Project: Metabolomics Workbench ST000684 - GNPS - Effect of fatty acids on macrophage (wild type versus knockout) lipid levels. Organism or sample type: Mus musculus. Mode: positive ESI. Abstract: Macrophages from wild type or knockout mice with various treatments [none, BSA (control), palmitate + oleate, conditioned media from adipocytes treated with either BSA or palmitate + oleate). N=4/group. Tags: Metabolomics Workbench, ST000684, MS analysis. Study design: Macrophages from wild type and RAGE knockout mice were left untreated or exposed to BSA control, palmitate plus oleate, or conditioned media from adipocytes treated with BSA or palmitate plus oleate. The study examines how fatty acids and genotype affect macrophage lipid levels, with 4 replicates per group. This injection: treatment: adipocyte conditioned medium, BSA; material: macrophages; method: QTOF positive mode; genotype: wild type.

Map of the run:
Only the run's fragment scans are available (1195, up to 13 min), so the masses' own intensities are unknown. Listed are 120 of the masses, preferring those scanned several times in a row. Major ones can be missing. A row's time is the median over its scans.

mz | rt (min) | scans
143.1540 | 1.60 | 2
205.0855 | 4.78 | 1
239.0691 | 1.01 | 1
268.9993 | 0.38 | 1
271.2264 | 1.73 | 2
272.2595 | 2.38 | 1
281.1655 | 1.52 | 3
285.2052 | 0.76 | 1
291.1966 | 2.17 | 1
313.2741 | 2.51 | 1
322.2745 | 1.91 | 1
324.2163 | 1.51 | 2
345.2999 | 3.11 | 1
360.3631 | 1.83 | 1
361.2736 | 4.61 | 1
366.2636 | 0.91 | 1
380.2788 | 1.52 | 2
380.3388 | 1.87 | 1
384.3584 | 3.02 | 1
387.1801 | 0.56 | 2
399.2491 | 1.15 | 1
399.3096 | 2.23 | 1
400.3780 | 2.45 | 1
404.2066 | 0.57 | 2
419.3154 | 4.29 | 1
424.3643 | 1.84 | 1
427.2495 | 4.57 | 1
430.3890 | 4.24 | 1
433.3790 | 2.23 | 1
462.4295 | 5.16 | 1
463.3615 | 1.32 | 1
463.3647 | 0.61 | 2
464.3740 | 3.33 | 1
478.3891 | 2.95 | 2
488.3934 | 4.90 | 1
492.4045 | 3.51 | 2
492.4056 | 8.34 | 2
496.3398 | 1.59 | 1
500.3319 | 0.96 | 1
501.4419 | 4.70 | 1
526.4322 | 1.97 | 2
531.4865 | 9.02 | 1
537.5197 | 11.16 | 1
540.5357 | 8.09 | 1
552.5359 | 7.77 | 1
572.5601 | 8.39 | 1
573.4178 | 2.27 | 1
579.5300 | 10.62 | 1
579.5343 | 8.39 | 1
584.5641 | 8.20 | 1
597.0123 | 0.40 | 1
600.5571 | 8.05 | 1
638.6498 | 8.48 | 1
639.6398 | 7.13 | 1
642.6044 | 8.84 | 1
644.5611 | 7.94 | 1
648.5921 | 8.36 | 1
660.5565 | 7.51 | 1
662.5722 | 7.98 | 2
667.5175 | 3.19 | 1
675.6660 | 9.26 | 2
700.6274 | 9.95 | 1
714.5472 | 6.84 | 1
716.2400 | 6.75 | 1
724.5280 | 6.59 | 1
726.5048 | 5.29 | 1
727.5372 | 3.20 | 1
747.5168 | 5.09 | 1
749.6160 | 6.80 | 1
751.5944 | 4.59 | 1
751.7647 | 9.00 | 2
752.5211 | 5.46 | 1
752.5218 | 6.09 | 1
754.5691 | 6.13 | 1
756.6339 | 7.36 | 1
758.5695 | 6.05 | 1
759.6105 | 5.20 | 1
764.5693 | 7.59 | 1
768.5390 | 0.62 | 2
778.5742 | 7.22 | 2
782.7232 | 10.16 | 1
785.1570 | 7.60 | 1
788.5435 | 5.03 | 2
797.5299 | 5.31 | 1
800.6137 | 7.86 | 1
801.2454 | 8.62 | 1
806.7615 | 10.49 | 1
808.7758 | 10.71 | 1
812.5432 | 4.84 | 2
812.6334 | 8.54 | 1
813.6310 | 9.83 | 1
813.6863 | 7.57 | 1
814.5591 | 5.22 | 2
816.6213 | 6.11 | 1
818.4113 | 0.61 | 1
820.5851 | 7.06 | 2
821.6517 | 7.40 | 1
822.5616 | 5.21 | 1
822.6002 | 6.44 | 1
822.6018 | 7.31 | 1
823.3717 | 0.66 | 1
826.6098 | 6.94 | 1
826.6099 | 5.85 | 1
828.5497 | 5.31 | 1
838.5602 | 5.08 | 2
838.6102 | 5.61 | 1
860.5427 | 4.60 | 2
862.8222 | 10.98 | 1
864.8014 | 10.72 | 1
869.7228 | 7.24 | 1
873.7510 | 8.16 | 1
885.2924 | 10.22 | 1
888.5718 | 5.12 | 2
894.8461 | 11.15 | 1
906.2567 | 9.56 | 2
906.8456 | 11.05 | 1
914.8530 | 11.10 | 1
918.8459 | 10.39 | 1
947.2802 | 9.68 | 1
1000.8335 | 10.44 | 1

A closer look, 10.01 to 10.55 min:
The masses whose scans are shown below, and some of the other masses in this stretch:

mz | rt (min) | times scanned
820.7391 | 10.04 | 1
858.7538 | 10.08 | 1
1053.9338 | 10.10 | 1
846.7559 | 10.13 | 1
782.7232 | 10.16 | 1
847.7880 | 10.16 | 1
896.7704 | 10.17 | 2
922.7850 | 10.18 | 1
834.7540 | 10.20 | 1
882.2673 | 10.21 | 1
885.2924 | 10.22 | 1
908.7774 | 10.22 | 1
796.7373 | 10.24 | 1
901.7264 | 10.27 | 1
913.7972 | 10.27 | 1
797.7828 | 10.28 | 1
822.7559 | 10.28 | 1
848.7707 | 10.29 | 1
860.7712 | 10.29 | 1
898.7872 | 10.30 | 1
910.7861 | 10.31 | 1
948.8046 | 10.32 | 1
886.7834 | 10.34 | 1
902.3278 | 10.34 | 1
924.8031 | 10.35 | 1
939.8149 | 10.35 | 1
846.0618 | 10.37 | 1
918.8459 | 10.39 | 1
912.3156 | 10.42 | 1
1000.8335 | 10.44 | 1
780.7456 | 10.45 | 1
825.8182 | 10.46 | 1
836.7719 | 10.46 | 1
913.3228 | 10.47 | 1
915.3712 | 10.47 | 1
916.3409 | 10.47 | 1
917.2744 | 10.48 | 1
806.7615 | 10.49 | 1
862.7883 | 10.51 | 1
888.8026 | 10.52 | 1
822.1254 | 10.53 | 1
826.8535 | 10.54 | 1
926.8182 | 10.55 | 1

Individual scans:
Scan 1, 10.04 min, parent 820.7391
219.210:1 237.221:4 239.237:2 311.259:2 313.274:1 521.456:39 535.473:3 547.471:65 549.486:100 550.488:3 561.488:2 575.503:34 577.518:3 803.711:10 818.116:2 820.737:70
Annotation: Lipid: TG 48:2 (C51H94O6, [M+NH4]+).
Peaks: 820.737 precursor | 803.711 C51H95O6+ loss of NH3 | 575.503 C37H67O4+ | 549.486 C35H65O4+ | 547.471 C35H63O4+ | 521.456 C33H61O4+

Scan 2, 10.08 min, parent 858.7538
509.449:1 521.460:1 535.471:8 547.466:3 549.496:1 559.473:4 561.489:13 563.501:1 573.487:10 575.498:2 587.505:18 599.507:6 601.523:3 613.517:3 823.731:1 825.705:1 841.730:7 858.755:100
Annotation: Lipid: TG 51:4 (C54H96O6, [M+NH4]+).
Peaks: 858.755 precursor | 841.730 C54H97O6+ loss of NH3 | 613.517 C40H69O4+ | 587.505 C38H67O4+ | 573.487 C37H65O4+ | 563.501 C36H67O4+ | 561.489 C36H65O4+ | 559.473 C36H63O4+ | 535.471 C34H63O4+

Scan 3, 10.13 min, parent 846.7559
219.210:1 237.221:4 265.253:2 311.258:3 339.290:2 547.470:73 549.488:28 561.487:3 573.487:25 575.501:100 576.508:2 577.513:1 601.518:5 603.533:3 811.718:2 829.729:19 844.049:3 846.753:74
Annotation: [M+NH4]+ of TG 50:3, C53H96O6 (rule-based lipid annotation).
Peaks: 846.753 precursor | 829.729 C53H97O6+ loss of NH3 | 601.518 C39H69O4+ | 575.501 C37H67O4+ | 573.487 C37H65O4+ | 549.488 C35H65O4+ | 547.470 C35H63O4+ | 237.221 C16H29O+

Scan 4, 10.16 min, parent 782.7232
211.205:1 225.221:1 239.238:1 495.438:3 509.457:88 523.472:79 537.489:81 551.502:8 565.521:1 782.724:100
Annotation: triacylglycerol; TG 45:0; C48H92O6; [M+NH4]+.
Peaks: 782.724 precursor | 551.502 C35H67O4+ | 537.489 C34H65O4+ | 523.472 C33H63O4+ | 509.457 C32H61O4+

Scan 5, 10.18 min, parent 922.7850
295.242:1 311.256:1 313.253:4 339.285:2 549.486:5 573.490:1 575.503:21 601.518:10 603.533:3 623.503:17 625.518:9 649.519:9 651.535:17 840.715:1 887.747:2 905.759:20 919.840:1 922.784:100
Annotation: triacylglycerol; TG 56:7; C59H100O6; [M+NH4]+.
Peaks: 922.784 precursor | 905.759 C59H101O6+ loss of NH3 | 887.747 C59H99O5+ loss of H2O + NH3 | 651.535 C43H71O4+ | 649.519 C43H69O4+ | 625.518 C41H69O4+ | 623.503 C41H67O4+ | 603.533 C39H71O4+ | 601.518 C39H69O4+ | 575.503 C37H67O4+ | 549.486 C35H65O4+ | 313.253 C22H33O+ | 311.256 C19H35O3+ | 295.242 C22H31+

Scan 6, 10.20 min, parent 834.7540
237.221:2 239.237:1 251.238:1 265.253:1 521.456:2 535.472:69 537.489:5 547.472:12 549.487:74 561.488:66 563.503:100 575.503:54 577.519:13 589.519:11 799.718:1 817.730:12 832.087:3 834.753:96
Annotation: triacylglycerol; TG 49:2; C52H96O6; [M+NH4]+.
Peaks: 834.753 precursor | 817.730 C52H97O6+ loss of NH3 | 589.519 C38H69O4+ | 577.519 C37H69O4+ | 575.503 C37H67O4+ | 563.503 C36H67O4+ | 561.488 C36H65O4+ | 549.487 C35H65O4+ | 547.472 C35H63O4+ | 537.489 C34H65O4+ | 535.472 C34H63O4+

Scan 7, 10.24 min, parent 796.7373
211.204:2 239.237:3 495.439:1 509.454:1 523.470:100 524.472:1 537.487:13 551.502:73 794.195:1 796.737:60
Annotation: triacylglycerol; TG 46:0; C49H94O6; [M+NH4]+.
Peaks: 796.737 precursor | 551.502 C35H67O4+ | 537.487 C34H65O4+ | 523.470 C33H63O4+

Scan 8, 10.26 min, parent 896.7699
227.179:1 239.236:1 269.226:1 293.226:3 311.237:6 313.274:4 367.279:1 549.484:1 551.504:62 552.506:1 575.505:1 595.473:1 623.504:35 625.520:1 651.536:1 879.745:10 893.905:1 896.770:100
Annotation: Lipid: TG 54:6 (C57H98O6, [M+NH4]+).
Peaks: 896.770 precursor | 879.745 C57H99O6+ loss of NH3 | 623.504 C41H67O4+ | 551.504 C35H67O4+ | 313.274 C19H37O3+ | 311.237 C22H31O+ | 293.226 C22H29+

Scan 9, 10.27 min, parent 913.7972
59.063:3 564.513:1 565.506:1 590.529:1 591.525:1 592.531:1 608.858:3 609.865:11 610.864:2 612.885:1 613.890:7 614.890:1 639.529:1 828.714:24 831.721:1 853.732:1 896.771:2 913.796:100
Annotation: Composition C57H105N2O6+; not identified further. This ion alone may not settle the call.
Peaks: 913.796 precursor | 896.771 C57H102NO6+ loss of NH3 | 565.506 C38H65N2O+

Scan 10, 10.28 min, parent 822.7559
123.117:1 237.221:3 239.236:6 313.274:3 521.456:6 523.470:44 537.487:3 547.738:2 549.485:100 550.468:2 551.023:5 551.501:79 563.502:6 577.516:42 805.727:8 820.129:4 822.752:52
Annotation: [M+NH4]+ of TG 48:1, C51H96O6 (rule-based lipid annotation).
Peaks: 822.752 precursor | 805.727 C51H97O6+ loss of NH3 | 577.516 C37H69O4+ | 563.502 C36H67O4+ | 551.501 C35H67O4+ | 549.485 C35H65O4+ | 523.470 C33H63O4+ | 521.456 C33H61O4+ | 239.236 C16H31O+

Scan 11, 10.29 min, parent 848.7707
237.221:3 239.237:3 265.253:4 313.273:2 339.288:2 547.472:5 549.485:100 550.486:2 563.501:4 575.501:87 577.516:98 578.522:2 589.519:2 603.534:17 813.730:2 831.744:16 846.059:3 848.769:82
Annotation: Lipid: TG 50:2 (C53H98O6, [M+NH4]+).
Peaks: 848.769 precursor | 831.744 C53H99O6+ loss of NH3 | 603.534 C39H71O4+ | 577.516 C37H69O4+ | 575.501 C37H67O4+ | 549.485 C35H65O4+ | 547.472 C35H63O4+ | 265.253 C18H33O+

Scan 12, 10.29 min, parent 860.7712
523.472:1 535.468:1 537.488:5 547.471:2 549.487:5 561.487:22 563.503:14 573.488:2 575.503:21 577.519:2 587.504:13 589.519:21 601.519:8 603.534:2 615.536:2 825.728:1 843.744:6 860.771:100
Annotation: [M+NH4]+ of TG 51:3, C54H98O6 (rule-based lipid annotation).
Peaks: 860.771 precursor | 843.744 C54H99O6+ loss of NH3 | 615.536 C40H71O4+ | 603.534 C39H71O4+ | 601.519 C39H69O4+ | 589.519 C38H69O4+ | 587.504 C38H67O4+ | 577.519 C37H69O4+ | 575.503 C37H67O4+ | 573.488 C37H65O4+ | 563.503 C36H67O4+ | 561.487 C36H65O4+ | 549.487 C35H65O4+ | 547.471 C35H63O4+ | 537.488 C34H65O4+ | 523.472 C33H63O4+

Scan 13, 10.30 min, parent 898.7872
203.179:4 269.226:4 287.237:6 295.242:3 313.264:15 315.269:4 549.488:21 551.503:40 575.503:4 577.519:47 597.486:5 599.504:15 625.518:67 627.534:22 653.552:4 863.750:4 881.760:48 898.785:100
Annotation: triacylglycerol; TG 54:5; C57H100O6; [M+NH4]+. Only the total of carbons and double bonds is known.
Peaks: 898.785 precursor | 881.760 C57H101O6+ loss of NH3 | 863.750 C57H99O5+ loss of H2O + NH3 | 653.552 C43H73O4+ | 627.534 C41H71O4+ | 625.518 C41H69O4+ | 599.504 C39H67O4+ | 597.486 C39H65O4+ | 577.519 C37H69O4+ | 575.503 C37H67O4+ | 551.503 C35H67O4+ | 549.488 C35H65O4+ | 295.242 C22H31+ | 287.237 C20H31O+ | 269.226 C20H29+ | 203.179 C15H23+

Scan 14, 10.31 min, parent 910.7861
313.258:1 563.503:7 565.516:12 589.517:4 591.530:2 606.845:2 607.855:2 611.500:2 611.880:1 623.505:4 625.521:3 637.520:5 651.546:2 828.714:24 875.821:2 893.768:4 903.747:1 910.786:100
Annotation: [M+NH4]+ of TG 55:6, C58H100O6 (rule-based lipid annotation).
Peaks: 910.786 precursor | 637.520 C42H69O4+ | 625.521 C41H69O4+ | 623.505 C41H67O4+ | 611.500 C40H67O4+ | 589.517 C38H69O4+ | 565.516 C36H69O4+ | 563.503 C36H67O4+

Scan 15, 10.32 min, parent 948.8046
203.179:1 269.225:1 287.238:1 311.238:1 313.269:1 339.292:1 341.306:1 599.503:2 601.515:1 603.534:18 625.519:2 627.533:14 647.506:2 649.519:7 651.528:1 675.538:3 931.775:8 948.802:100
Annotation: Level 3: TG 58:8 | C61H102O6 | [M+NH4]+.
Peaks: 948.802 precursor | 931.775 C61H103O6+ loss of NH3 | 675.538 C41H73NO6+• | 649.519 C43H69O4+ | 647.506 C43H67O4+ | 627.533 C41H71O4+ | 625.519 C41H69O4+ | 603.534 C39H71O4+ | 601.515 C39H69O4+ | 599.503 C39H67O4+ | 341.306 C21H41O3+ | 311.238 C22H31O+ | 287.238 C20H31O+ | 269.225 C20H29+

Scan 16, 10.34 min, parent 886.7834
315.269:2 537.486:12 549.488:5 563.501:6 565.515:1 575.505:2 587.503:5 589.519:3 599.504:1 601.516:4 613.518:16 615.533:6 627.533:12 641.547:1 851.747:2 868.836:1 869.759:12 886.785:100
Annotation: [M+NH4]+ of TG 53:4, C56H100O6 (rule-based lipid annotation).
Peaks: 886.785 precursor | 869.759 C56H101O6+ loss of NH3 | 851.747 C56H99O5+ loss of H2O + NH3 | 641.547 C42H73O4+ | 627.533 C41H71O4+ | 615.533 C40H71O4+ | 613.518 C40H69O4+ | 601.516 C39H69O4+ | 599.504 C39H67O4+ | 589.519 C38H69O4+ | 587.503 C38H67O4+ | 575.505 C37H67O4+ | 565.515 C36H69O4+ | 563.501 C36H67O4+ | 549.488 C35H65O4+ | 537.486 C34H65O4+ | 315.269 C22H35O+

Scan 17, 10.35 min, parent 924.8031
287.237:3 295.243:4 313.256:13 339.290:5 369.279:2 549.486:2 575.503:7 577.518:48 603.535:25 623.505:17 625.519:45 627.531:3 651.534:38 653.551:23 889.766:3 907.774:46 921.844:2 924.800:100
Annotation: triacylglycerol; TG 56:6; C59H102O6; [M+NH4]+.
Peaks: 924.800 precursor | 907.774 C59H103O6+ loss of NH3 | 889.766 C59H101O5+ loss of H2O + NH3 | 653.551 C43H73O4+ | 651.534 C43H71O4+ | 627.531 C41H71O4+ | 625.519 C41H69O4+ | 623.505 C41H67O4+ | 603.535 C39H71O4+ | 577.518 C37H69O4+ | 575.503 C37H67O4+ | 549.486 C35H65O4+ | 369.279 C25H37O2+ | 339.290 C21H39O3+ | 295.243 C22H31+ | 287.237 C20H31O+

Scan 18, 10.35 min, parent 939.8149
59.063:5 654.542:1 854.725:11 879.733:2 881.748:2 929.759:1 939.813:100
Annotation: Composition C59H107N2O6+; not identified further. This ion alone may not settle the call.

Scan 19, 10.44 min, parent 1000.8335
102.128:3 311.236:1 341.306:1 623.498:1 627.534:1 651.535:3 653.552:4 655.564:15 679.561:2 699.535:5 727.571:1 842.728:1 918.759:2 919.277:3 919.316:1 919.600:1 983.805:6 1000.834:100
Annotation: Composition C65H110NO6+; not identified further.
Peaks: 1000.834 precursor | 983.805 C65H107O6+ loss of NH3 | 699.535 C47H71O4+ | 679.561 C45H75O4+ | 655.564 C43H75O4+ | 651.535 C43H71O4+ | 627.534 C41H71O4+ | 341.306 C21H41O3+ | 311.236 C22H31O+

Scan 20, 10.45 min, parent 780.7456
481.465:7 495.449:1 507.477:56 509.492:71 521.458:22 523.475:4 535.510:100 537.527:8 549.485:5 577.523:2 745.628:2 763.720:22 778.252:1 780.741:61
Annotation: Likely formula C49H94O5 ([M+NH4]+, ion C49H98NO5+).
Peaks: 780.741 precursor | 763.720 C49H95O5+ loss of NH3 | 535.510 C35H67O3+ | 509.492 C33H65O3+ | 507.477 C33H63O3+

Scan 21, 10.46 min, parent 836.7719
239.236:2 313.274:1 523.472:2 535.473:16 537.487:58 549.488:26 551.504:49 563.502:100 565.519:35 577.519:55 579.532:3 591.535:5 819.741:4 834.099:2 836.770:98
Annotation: [M+NH4]+ of TG 49:1, C52H98O6 (rule-based lipid annotation).
Peaks: 836.770 precursor | 819.741 C52H99O6+ loss of NH3 | 591.535 C38H71O4+ | 577.519 C37H69O4+ | 565.519 C36H69O4+ | 563.502 C36H67O4+ | 551.504 C35H67O4+ | 549.488 C35H65O4+ | 537.487 C34H65O4+ | 535.473 C34H63O4+

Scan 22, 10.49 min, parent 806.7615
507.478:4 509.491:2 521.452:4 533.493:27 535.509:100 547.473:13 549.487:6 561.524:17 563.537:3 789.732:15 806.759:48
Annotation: Ion formula probably C51H100NO5+.
Peaks: 806.759 precursor | 789.732 C51H97O5+ loss of NH3 | 561.524 C37H69O3+ | 549.487 C35H65O4+ | 535.509 C35H67O3+ | 533.493 C35H65O3+ | 507.478 C33H63O3+

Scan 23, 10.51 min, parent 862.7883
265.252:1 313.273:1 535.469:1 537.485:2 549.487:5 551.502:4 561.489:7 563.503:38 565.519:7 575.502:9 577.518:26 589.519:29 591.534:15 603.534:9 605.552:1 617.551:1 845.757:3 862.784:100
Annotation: [M+NH4]+ of TG 51:2, C54H100O6 (rule-based lipid annotation).
Peaks: 862.784 precursor | 845.757 C54H101O6+ loss of NH3 | 603.534 C39H71O4+ | 591.534 C38H71O4+ | 589.519 C38H69O4+ | 577.518 C37H69O4+ | 575.502 C37H67O4+ | 565.519 C36H69O4+ | 563.503 C36H67O4+ | 561.489 C36H65O4+ | 551.502 C35H67O4+ | 549.487 C35H65O4+ | 537.485 C34H65O4+

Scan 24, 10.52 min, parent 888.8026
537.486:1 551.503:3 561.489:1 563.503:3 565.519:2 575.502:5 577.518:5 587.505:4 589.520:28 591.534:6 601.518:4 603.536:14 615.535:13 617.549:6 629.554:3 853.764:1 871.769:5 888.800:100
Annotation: triacylglycerol; TG 53:3; C56H102O6; [M+NH4]+.
Peaks: 888.800 precursor | 871.769 C56H103O6+ loss of NH3 | 617.549 C40H73O4+ | 615.535 C40H71O4+ | 603.536 C39H71O4+ | 601.518 C39H69O4+ | 591.534 C38H71O4+ | 589.520 C38H69O4+ | 587.505 C38H67O4+ | 577.518 C37H69O4+ | 575.502 C37H67O4+ | 565.519 C36H69O4+ | 563.503 C36H67O4+ | 551.503 C35H67O4+

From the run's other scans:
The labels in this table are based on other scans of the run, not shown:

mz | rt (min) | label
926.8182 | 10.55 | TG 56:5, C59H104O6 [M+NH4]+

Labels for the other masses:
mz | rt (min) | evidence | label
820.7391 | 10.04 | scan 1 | TG 48:2, C51H94O6 [M+NH4]+
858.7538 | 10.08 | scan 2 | TG 51:4, C54H96O6 [M+NH4]+
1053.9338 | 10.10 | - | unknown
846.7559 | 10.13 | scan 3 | TG 50:3, C53H96O6 [M+NH4]+
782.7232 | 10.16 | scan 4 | TG 45:0, C48H92O6 [M+NH4]+
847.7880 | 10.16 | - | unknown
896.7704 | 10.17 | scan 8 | TG 54:6, C57H98O6 [M+NH4]+
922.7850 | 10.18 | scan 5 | TG 56:7, C59H100O6 [M+NH4]+
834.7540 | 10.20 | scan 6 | TG 49:2, C52H96O6 [M+NH4]+
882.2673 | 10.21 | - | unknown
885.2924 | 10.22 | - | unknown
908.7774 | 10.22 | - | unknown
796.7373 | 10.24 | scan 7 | TG 46:0, C49H94O6 [M+NH4]+
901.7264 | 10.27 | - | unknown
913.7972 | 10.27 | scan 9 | probably C57H105N2O6+
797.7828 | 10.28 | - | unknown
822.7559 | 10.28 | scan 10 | TG 48:1, C51H96O6 [M+NH4]+
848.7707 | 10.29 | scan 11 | TG 50:2, C53H98O6 [M+NH4]+
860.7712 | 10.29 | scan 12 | TG 51:3, C54H98O6 [M+NH4]+
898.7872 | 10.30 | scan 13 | TG 54:5, C57H100O6 [M+NH4]+
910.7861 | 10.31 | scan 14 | TG 55:6, C58H100O6 [M+NH4]+
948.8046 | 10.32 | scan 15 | TG 58:8, C61H102O6 [M+NH4]+
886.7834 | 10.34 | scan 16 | TG 53:4, C56H100O6 [M+NH4]+
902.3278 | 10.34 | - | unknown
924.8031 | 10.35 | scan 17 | TG 56:6, C59H102O6 [M+NH4]+
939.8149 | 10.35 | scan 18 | probably C59H107N2O6+
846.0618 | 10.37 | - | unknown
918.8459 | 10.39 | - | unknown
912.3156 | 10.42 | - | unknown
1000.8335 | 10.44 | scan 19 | C65H110NO6+
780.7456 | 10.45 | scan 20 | probably C49H94O5 [M+NH4]+
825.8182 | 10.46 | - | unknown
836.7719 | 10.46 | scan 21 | TG 49:1, C52H98O6 [M+NH4]+
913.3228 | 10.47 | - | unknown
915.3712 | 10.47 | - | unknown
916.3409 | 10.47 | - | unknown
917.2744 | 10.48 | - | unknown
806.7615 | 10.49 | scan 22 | tentatively C51H100NO5+
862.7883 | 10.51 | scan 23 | TG 51:2, C54H100O6 [M+NH4]+
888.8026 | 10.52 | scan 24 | TG 53:3, C56H102O6 [M+NH4]+
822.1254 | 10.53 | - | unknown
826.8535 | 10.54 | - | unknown